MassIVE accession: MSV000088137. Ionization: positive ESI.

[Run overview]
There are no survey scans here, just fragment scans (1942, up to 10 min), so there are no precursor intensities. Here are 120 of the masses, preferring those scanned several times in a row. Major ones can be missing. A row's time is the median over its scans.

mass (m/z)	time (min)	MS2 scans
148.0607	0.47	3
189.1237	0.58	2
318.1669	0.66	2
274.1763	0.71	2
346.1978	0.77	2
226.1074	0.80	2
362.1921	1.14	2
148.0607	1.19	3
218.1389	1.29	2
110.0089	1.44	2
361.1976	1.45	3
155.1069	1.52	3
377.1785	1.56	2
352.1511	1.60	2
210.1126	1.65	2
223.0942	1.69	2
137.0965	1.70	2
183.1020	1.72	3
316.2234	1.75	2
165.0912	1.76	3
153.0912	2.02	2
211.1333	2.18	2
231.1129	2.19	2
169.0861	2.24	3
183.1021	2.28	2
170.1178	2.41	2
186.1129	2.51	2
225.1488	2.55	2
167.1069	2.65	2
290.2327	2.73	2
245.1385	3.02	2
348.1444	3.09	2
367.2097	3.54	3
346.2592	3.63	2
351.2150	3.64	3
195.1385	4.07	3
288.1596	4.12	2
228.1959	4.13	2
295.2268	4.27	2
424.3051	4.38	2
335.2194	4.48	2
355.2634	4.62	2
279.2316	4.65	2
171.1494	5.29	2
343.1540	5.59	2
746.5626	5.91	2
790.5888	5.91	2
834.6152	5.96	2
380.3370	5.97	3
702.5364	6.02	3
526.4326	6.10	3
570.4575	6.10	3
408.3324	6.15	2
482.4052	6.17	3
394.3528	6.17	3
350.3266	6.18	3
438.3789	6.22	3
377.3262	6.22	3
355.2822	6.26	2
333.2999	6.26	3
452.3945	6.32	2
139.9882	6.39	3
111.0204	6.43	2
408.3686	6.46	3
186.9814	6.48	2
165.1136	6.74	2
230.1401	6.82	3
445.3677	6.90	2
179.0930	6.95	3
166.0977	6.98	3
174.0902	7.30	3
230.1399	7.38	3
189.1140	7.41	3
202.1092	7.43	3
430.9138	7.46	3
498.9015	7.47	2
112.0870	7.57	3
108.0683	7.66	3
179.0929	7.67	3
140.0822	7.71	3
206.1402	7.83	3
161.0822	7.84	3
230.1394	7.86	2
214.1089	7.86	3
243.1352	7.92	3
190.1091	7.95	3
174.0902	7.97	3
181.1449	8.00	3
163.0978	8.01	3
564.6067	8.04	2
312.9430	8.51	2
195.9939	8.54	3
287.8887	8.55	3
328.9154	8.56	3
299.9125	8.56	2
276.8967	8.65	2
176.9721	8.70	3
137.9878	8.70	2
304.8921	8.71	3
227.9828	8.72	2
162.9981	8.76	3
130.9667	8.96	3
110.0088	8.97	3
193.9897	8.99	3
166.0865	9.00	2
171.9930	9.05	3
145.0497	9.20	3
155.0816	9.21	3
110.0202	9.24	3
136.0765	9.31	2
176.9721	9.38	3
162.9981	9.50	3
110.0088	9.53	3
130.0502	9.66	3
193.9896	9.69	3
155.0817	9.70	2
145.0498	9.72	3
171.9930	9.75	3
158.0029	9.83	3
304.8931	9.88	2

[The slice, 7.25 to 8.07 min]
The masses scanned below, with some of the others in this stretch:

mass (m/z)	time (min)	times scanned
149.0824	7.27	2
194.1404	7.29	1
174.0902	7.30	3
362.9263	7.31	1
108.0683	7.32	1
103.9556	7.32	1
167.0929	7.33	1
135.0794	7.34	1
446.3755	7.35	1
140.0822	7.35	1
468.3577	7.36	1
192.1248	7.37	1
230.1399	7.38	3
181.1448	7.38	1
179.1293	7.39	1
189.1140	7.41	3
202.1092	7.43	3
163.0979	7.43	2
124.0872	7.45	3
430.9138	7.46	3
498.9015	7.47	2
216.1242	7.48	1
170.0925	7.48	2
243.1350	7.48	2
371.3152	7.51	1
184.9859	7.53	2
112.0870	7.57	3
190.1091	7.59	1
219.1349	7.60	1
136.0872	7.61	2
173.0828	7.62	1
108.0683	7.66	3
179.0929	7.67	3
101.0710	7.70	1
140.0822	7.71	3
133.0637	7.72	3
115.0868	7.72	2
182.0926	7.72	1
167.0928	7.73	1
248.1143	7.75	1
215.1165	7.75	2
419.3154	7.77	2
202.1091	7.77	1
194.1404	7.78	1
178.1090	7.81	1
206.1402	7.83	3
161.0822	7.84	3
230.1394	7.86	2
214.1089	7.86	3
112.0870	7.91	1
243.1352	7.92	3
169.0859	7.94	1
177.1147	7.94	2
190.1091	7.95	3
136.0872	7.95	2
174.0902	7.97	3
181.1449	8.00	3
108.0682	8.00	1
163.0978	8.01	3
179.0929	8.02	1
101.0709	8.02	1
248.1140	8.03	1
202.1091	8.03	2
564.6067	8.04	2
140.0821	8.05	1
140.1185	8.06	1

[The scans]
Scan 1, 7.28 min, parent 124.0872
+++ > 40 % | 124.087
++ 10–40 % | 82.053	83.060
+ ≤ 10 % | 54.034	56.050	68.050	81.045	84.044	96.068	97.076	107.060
Composition C6H10N3+; not identified further. Confidence 1.00.
Assigned peaks: 124.087: C6H10N3+ (precursor); 107.060: C6H7N2+ (loss of NH3); 97.076: C5H9N2+ (loss of HCN); 83.060: C4H7N2+ (loss of C2H3N); 81.045: C4H5N2+ (loss of C2H5N); 68.050: C4H6N+ (loss of C2H4N2); 56.050: C3H6N+ (loss of C3H4N2); 54.034: C3H4N+ (loss of C3H6N2)

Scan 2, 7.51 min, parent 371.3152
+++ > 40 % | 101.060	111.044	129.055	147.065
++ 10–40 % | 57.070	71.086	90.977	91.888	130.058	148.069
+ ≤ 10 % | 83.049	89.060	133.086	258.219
Tentative: Di(2-ethylhexyl) adipate (C22H42O4, [M+H]+), CCCCC(CC)COC(=O)CCCCC(=O)OCC(CC)CCCC, or a close isomer.
Assigned peaks: 147.065: C6H11O4+; 129.055: C6H9O3+; 111.044: C6H7O2+; 101.060: C5H9O2+; 83.049: C5H7O+; 71.086: C5H11+; 57.070: C4H9+

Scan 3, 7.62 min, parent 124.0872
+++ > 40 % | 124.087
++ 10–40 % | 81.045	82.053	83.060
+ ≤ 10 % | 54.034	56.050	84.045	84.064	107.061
Composition C6H10N3+; not identified further. Confidence 1.00.
Assigned peaks: 124.087: C6H10N3+ (precursor); 107.061: C6H7N2+ (loss of NH3); 83.060: C4H7N2+ (loss of C2H3N); 81.045: C4H5N2+ (loss of C2H5N); 56.050: C3H6N+ (loss of C3H4N2); 54.034: C3H4N+ (loss of C3H6N2)

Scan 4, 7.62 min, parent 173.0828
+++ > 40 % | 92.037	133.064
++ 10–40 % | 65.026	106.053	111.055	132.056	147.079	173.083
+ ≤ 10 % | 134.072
Composition C9H9N4+; not identified further. Possibly formed in the source. Confidence 0.92.
Assigned peaks: 173.083: C9H9N4+ (precursor); 147.079: C8H9N3+•; 134.072: C7H8N3+ (loss of C2HN); 133.064: C7H7N3+•; 132.056: C7H6N3+ (loss of C2H3N); 106.053: C6H6N2+•; 92.037: C5H4N2+•; 65.026: C4H3N+•

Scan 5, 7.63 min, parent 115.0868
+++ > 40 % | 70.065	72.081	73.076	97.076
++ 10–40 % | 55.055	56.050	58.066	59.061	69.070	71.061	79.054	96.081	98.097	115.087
Ion C5H11N2O+, likely [M+H]+ of C5H10N2O; structure open. Confidence 0.90.
Assigned peaks: 115.087: C5H11N2O+ (precursor); 97.076: C5H9N2+ (loss of H2O); 73.076: C3H9N2+ (loss of C2H2O); 72.081: C4H10N+ (loss of HNCO); 71.061: C3H7N2+ (loss of C2H4O); 70.065: C4H8N+ (loss of CH3NO); 59.061: C2H7N2+ (loss of C3H4O); 58.066: C3H8N+ (loss of C2H3NO); 56.050: C3H6N+ (loss of C2H5NO); 55.055: C4H7+ (loss of CH4N2O)

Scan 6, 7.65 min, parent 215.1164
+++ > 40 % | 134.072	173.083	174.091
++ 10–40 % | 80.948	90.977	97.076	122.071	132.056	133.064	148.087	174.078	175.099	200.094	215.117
Small ions: 174.078 C8H8N5+, 173.083 C9H9N4+, 148.087 C8H10N3+, 97.076 C5H9N2+. No confident formula. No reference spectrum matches.

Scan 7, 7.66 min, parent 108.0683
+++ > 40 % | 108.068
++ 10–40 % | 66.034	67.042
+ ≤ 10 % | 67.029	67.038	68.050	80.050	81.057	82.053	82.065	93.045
Losses from the precursor: HCN to 81.057. Small ions: 93.045 C5H5N2+, 80.050 C5H6N+, 68.050 C4H6N+, 67.029 C3H3N2+, 66.034 C4H4N+. No confident formula. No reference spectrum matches.

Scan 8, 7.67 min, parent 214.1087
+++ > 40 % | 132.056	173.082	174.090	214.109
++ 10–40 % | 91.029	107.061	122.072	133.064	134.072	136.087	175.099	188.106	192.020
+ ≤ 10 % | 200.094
Composition C11H12N5+; not identified further. Confidence 0.96.
Assigned peaks: 214.109: C11H12N5+ (precursor); 200.094: C10H10N5+ (loss of CH2); 188.106: C10H12N4+•; 175.099: C9H11N4+ (loss of C2HN); 174.090: C9H10N4+•; 173.082: C9H9N4+ (loss of C2H3N); 136.087: C7H10N3+ (loss of C4H2N2); 134.072: C7H8N3+ (loss of C4H4N2); 133.064: C7H7N3+•; 132.056: C7H6N3+ (loss of C4H6N2); 122.072: C6H8N3+ (loss of C5H4N2); 107.061: C6H7N2+ (loss of C5H5N3); 91.029: C5H3N2+ (loss of C6H9N3)

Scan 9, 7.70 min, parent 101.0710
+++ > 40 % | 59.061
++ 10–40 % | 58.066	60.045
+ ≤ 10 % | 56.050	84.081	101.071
Ion C4H9N2O+, likely [M+H]+ of C4H8N2O; structure open. Confidence 0.81.
Assigned peaks: 101.071: C4H9N2O+ (precursor); 60.045: C2H6NO+ (loss of C2H3N); 59.061: C2H7N2+ (loss of C2H2O); 58.066: C3H8N+ (loss of HNCO); 56.050: C3H6N+ (loss of CH3NO)

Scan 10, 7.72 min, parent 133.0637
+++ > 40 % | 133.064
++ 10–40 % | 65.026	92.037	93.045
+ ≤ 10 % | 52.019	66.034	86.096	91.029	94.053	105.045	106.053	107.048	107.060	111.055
Losses from the precursor: HCN to 106.053. Small ions: 105.045 C6H5N2+, 93.045 C5H5N2+, 91.029 C5H3N2+, 86.096 C5H12N+, 66.034 C4H4N+. No confident formula. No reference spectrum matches.

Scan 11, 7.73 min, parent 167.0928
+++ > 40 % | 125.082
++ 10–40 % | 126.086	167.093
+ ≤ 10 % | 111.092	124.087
Ion C7H11N4O+, likely [M+H]+ of C7H10N4O; structure open. Confidence 0.94.
Chance of each structure for C7H10N4O [M+H]+: 0.06 CC(=O)Nc1nc(C)nc(C)n1 (in silico); 0.05 CC(=O)Nc1nnc(C)c(C)n1 (in silico); 0.04 N-[6-(methylamino)pyrimidin-4-yl]acetamide, CNc1cc(NC(C)=O)ncn1; 0.85 not listed
Assigned peaks: 167.093: C7H11N4O+ (precursor); 125.082: C5H9N4+ (loss of C2H2O); 124.087: C6H10N3+ (loss of HNCO); 111.092: C6H11N2+ (loss of CN2O)

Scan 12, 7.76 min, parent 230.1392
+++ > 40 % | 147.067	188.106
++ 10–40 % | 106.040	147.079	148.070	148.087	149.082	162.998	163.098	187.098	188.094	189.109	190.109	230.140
Best ion formula, uncertain: C12H16N5+. The call may need more than this one scan. Confidence 0.56.
Assigned peaks: 230.140: C12H16N5+ (precursor); 188.106: C10H12N4+•; 188.094: C9H10N5+ (loss of C3H6); 187.098: C10H11N4+ (loss of C2H5N); 163.098: C8H11N4+ (loss of C4H5N); 149.082: C7H9N4+ (loss of C5H7N); 148.087: C8H10N3+ (loss of C4H6N2); 147.079: C8H9N3+•; 147.067: C7H7N4+ (loss of C5H9N); 106.040: C5H4N3+ (loss of C7H12N2)

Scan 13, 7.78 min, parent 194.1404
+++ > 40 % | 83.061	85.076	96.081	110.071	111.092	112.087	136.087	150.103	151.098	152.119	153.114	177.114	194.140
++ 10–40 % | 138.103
Composition C9H16N5+; not identified further. Confidence 1.00.
Assigned peaks: 194.140: C9H16N5+ (precursor); 153.114: C7H13N4+ (loss of C2H3N); 152.119: C8H14N3+ (loss of CH2N2); 151.098: C7H11N4+ (loss of C2H5N); 150.103: C8H12N3+ (loss of CH4N2); 138.103: C7H12N3+ (loss of C2H4N2); 136.087: C7H10N3+ (loss of C2H6N2); 112.087: C5H10N3+ (loss of C4H6N2); 111.092: C6H11N2+ (loss of C3H5N3); 110.071: C5H8N3+ (loss of C4H8N2); 96.081: C6H10N+ (loss of C3H6N4); 85.076: C4H9N2+ (loss of C5H7N3); 83.061: C4H7N2+ (loss of C5H9N3)

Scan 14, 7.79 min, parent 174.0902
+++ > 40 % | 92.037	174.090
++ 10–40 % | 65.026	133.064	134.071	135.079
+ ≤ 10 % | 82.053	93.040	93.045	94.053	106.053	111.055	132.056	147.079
Losses from the precursor: HCN to 147.079. Small ions: 134.071 C7H8N3+, 132.056 C7H6N3+. No confident formula. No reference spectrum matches.

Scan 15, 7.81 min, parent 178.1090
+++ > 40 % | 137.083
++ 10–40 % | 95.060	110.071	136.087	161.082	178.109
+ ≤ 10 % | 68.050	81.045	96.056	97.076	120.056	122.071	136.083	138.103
Composition C8H12N5+; not identified further. Confidence 1.00.
Assigned peaks: 178.109: C8H12N5+ (precursor); 161.082: C8H9N4+ (loss of NH3); 138.103: C7H12N3+ (loss of CN2); 137.083: C6H9N4+ (loss of C2H3N); 136.087: C7H10N3+ (loss of CH2N2); 122.071: C6H8N3+ (loss of C2H4N2); 120.056: C6H6N3+ (loss of C2H6N2); 110.071: C5H8N3+ (loss of C3H4N2); 97.076: C5H9N2+ (loss of C3H3N3); 96.056: C4H6N3+ (loss of C4H6N2); 95.060: C5H7N2+ (loss of C3H5N3); 81.045: C4H5N2+ (loss of C4H7N3); 68.050: C4H6N+ (loss of C4H6N4)

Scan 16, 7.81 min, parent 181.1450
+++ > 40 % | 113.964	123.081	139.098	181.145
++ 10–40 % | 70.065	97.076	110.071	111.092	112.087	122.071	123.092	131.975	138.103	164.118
Composition C9H17N4+; not identified further. This scan alone may not settle the call. Confidence 0.96.
Assigned peaks: 181.145: C9H17N4+ (precursor); 164.118: C9H14N3+ (loss of NH3); 139.098: C6H11N4+ (loss of C3H6); 138.103: C7H12N3+ (loss of C2H5N); 123.092: C7H11N2+ (loss of C2H6N2); 122.071: C6H8N3+ (loss of C3H9N); 112.087: C5H10N3+ (loss of C4H7N); 111.092: C6H11N2+ (loss of C3H6N2); 110.071: C5H8N3+ (loss of C4H9N); 97.076: C5H9N2+ (loss of C4H8N2); 70.065: C4H8N+ (loss of C5H9N3)

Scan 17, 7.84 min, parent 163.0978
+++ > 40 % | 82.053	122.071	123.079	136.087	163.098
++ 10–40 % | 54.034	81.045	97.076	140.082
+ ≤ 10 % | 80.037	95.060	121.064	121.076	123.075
Composition C8H11N4+; not identified further. Confidence 1.00.
Assigned peaks: 163.098: C8H11N4+ (precursor); 136.087: C7H10N3+ (loss of HCN); 123.079: C6H9N3+•; 122.071: C6H8N3+ (loss of C2H3N); 121.076: C7H9N2+ (loss of CH2N2); 97.076: C5H9N2+ (loss of C3H2N2); 95.060: C5H7N2+ (loss of C3H4N2); 81.045: C4H5N2+ (loss of C4H6N2); 54.034: C3H4N+ (loss of C5H7N3)

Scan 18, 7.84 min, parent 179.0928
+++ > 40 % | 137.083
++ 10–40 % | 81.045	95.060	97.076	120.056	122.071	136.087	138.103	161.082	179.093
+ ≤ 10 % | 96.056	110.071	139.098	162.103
Composition C8H11N4O+; not identified further. Confidence 0.96.
Assigned peaks: 179.093: C8H11N4O+ (precursor); 161.082: C8H9N4+ (loss of H2O); 137.083: C6H9N4+ (loss of C2H2O); 136.087: C7H10N3+ (loss of HNCO); 122.071: C6H8N3+ (loss of C2H3NO); 120.056: C6H6N3+ (loss of C2H5NO); 110.071: C5H8N3+ (loss of C3H3NO); 97.076: C5H9N2+ (loss of C3H2N2O); 96.056: C4H6N3+ (loss of C4H5NO); 95.060: C5H7N2+ (loss of C3H4N2O); 81.045: C4H5N2+ (loss of C4H6N2O)

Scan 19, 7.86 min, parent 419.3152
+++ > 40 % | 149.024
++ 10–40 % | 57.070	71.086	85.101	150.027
Candidate ion formulas, none certain: C26H43O4+, score 0.86. Top candidate: [M+H]+ of C26H42O4. If C26H43O4+: assigned ions: 149.024 C8H5O3+, 85.101 C6H13+, 71.086 C5H11+, 57.070 C4H9+. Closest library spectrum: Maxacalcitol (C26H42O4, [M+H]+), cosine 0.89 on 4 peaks; too weak to name it.

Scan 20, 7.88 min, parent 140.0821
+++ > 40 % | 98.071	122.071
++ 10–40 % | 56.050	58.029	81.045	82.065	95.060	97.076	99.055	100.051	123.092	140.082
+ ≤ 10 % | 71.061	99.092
Ion C6H10N3O+, likely [M+H]+ of C6H9N3O; structure open. Confidence 0.84.
Assigned peaks: 140.082: C6H10N3O+ (precursor); 122.071: C6H8N3+ (loss of H2O); 100.051: C3H6N3O+ (loss of C3H4); 99.055: C4H7N2O+ (loss of C2H3N); 98.071: C4H8N3+ (loss of C2H2O); 97.076: C5H9N2+ (loss of HNCO); 95.060: C5H7N2+ (loss of CH3NO); 82.065: C5H8N+ (loss of CH2N2O); 81.045: C4H5N2+ (loss of C2H5NO); 71.061: C3H7N2+ (loss of C3H3NO); 58.029: C2H4NO+ (loss of C4H6N2); 56.050: C3H6N+ (loss of C3H4N2O)

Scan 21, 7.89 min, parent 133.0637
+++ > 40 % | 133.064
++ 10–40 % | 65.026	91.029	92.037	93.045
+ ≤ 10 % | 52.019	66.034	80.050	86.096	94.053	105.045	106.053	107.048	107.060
Losses from the precursor: HCN to 106.053. Small ions: 105.045 C6H5N2+, 93.045 C5H5N2+, 91.029 C5H3N2+, 86.096 C5H12N+, 66.034 C4H4N+. No confident formula. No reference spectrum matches.

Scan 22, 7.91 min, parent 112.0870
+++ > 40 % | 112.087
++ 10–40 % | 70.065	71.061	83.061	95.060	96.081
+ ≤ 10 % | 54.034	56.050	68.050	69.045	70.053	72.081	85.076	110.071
Composition C5H10N3+; not identified further. Confidence 1.00.
Assigned peaks: 112.087: C5H10N3+ (precursor); 95.060: C5H7N2+ (loss of NH3); 85.076: C4H9N2+ (loss of HCN); 83.061: C4H7N2+ (loss of CH3N); 72.081: C4H10N+ (loss of CN2); 71.061: C3H7N2+ (loss of C2H3N); 70.065: C4H8N+ (loss of CH2N2); 69.045: C3H5N2+ (loss of C2H5N); 68.050: C4H6N+ (loss of CH4N2); 56.050: C3H6N+ (loss of C2H4N2); 54.034: C3H4N+ (loss of C2H6N2)

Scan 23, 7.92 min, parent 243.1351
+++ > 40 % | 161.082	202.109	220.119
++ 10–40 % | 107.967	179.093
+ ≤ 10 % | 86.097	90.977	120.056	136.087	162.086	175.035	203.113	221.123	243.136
Composition C12H15N6+; not identified further. Another ion of the same compound would help confirm this. Confidence 0.97.
Assigned peaks: 243.136: C12H15N6+ (precursor); 202.109: C10H12N5+ (loss of C2H3N); 161.082: C8H9N4+ (loss of C4H6N2); 136.087: C7H10N3+ (loss of C5H5N3); 120.056: C6H6N3+ (loss of C6H9N3)

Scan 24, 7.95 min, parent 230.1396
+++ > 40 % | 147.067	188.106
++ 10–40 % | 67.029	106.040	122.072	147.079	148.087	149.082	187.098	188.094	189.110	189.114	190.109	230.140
Best ion formula, uncertain: C12H16N5+. The call may need more than this one scan. Confidence 0.66.
Assigned peaks: 230.140: C12H16N5+ (precursor); 189.114: C10H13N4+ (loss of C2H3N); 188.106: C10H12N4+•; 188.094: C9H10N5+ (loss of C3H6); 187.098: C10H11N4+ (loss of C2H5N); 149.082: C7H9N4+ (loss of C5H7N); 148.087: C8H10N3+ (loss of C4H6N2); 147.079: C8H9N3+•; 147.067: C7H7N4+ (loss of C5H9N); 122.072: C6H8N3+ (loss of C6H8N2); 106.040: C5H4N3+ (loss of C7H12N2); 67.029: C3H3N2+ (loss of C9H13N3)

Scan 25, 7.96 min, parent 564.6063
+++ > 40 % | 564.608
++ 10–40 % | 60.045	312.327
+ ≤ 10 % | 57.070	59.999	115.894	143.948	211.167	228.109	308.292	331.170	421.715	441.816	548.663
Small ions: 60.045 C2H6NO+, 57.070 C4H9+. No confident formula. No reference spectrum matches.

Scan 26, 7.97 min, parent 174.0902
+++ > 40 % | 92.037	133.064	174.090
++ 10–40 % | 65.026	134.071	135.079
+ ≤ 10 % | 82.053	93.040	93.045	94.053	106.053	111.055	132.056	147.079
Losses from the precursor: HCN to 147.079. Small ions: 134.071 C7H8N3+, 132.056 C7H6N3+. No confident formula. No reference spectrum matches.

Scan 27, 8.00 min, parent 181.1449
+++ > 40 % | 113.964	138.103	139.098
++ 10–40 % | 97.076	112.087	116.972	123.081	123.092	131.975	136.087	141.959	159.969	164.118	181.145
Composition C9H17N4+; not identified further. Another ion of the same compound would help confirm this. Confidence 0.95.
Assigned peaks: 181.145: C9H17N4+ (precursor); 164.118: C9H14N3+ (loss of NH3); 139.098: C6H11N4+ (loss of C3H6); 138.103: C7H12N3+ (loss of C2H5N); 136.087: C7H10N3+ (loss of C2H7N); 123.092: C7H11N2+ (loss of C2H6N2); 112.087: C5H10N3+ (loss of C4H7N); 97.076: C5H9N2+ (loss of C4H8N2)

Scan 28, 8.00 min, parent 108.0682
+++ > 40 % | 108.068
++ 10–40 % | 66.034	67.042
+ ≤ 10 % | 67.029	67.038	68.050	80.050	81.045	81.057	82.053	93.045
Losses from the precursor: HCN to 81.057. Small ions: 93.045 C5H5N2+, 80.050 C5H6N+, 68.050 C4H6N+, 67.029 C3H3N2+, 66.034 C4H4N+. No confident formula. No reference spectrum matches.

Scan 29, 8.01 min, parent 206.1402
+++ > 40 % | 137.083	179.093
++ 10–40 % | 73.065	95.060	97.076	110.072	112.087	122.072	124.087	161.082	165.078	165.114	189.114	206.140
Best ion formula, uncertain: C10H16N5+. Confidence 0.68.
Assigned peaks: 206.140: C10H16N5+ (precursor); 189.114: C10H13N4+ (loss of NH3); 165.114: C8H13N4+ (loss of C2H3N); 161.082: C8H9N4+ (loss of C2H7N); 137.083: C6H9N4+ (loss of C4H7N); 124.087: C6H10N3+ (loss of C4H6N2); 122.072: C6H8N3+ (loss of C4H8N2); 112.087: C5H10N3+ (loss of C5H6N2); 110.072: C5H8N3+ (loss of C5H8N2); 97.076: C5H9N2+ (loss of C5H7N3); 95.060: C5H7N2+ (loss of C5H9N3)

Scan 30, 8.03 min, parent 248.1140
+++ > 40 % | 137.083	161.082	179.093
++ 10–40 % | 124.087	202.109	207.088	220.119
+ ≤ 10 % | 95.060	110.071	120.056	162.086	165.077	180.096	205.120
Best ion formula, uncertain: C11H14N5O2+. Confidence 0.61.
Assigned peaks: 220.119: C10H14N5O+ (loss of CO); 207.088: C9H11N4O2+ (loss of C2H3N); 202.109: C10H12N5+ (loss of CH2O2); 179.093: C8H11N4O+ (loss of C3H3NO); 165.077: C7H9N4O+ (loss of C4H5NO); 161.082: C8H9N4+ (loss of C3H5NO2); 137.083: C6H9N4+ (loss of C5H5NO2); 124.087: C6H10N3+ (loss of C5H4N2O2); 120.056: C6H6N3+ (loss of C5H8N2O2); 110.071: C5H8N3+ (loss of C6H6N2O2); 95.060: C5H7N2+ (loss of C6H7N3O2)

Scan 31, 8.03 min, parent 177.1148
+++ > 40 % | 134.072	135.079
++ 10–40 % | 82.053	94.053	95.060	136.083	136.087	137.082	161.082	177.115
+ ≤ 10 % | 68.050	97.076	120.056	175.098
Small ions: 161.082 C8H9N4+, 137.082 C6H9N4+, 136.087 C7H10N3+, 134.072 C7H8N3+, 120.056 C6H6N3+, 97.076 C5H9N2+, 95.060 C5H7N2+, 68.050 C4H6N+. No confident formula. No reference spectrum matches.

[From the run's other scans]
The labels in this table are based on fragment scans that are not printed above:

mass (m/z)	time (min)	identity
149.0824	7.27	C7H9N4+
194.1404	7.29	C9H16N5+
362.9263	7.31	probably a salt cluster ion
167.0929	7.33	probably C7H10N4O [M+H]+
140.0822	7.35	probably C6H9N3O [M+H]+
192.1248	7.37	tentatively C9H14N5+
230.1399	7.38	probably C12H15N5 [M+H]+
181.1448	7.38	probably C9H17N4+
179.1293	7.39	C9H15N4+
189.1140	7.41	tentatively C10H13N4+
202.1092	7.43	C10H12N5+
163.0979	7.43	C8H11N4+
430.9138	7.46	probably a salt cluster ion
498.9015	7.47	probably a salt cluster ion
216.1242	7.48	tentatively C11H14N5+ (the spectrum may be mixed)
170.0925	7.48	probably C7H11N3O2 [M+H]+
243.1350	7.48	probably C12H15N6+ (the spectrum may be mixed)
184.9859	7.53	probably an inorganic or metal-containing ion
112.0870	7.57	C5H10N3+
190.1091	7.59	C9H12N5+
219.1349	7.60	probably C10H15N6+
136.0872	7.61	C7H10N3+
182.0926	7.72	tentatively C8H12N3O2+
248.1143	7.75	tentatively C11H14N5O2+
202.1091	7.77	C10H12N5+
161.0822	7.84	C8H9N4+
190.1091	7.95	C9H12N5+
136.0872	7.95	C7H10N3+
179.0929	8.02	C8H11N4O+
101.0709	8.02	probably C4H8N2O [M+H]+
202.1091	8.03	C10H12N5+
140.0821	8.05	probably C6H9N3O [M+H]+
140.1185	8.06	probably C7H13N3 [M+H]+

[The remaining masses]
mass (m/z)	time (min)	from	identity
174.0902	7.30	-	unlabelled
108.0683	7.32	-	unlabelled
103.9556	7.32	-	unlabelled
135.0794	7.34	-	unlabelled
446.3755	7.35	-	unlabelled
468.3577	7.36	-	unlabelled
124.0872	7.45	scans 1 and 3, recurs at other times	C6H10N3+ (perhaps background, or a peak's tail)
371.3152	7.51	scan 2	tentatively Di(2-ethylhexyl) adipate or an isomer, C22H42O4 [M+H]+, usually a lab contaminant
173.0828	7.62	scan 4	probably C9H9N4+
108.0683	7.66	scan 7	unlabelled
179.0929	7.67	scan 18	C8H11N4O+
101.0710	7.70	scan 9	probably C4H8N2O [M+H]+
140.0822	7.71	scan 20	probably C6H9N3O [M+H]+
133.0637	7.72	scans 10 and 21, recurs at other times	unlabelled (perhaps background, or a peak's tail)
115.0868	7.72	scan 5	probably C5H10N2O [M+H]+
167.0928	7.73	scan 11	probably C7H10N4O [M+H]+
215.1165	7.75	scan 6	unlabelled
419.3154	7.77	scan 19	unlabelled
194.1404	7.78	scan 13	C9H16N5+
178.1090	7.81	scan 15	C8H12N5+
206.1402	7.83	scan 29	tentatively C10H16N5+
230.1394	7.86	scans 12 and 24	tentatively C12H16N5+
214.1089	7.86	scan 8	C11H12N5+
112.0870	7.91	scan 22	C5H10N3+
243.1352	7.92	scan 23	probably C12H15N6+
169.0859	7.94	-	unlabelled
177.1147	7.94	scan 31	unlabelled
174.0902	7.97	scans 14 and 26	unlabelled
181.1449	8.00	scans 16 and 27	probably C9H17N4+
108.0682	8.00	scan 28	unlabelled
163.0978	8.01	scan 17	C8H11N4+
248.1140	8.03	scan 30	tentatively C11H14N5O2+
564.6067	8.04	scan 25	unlabelled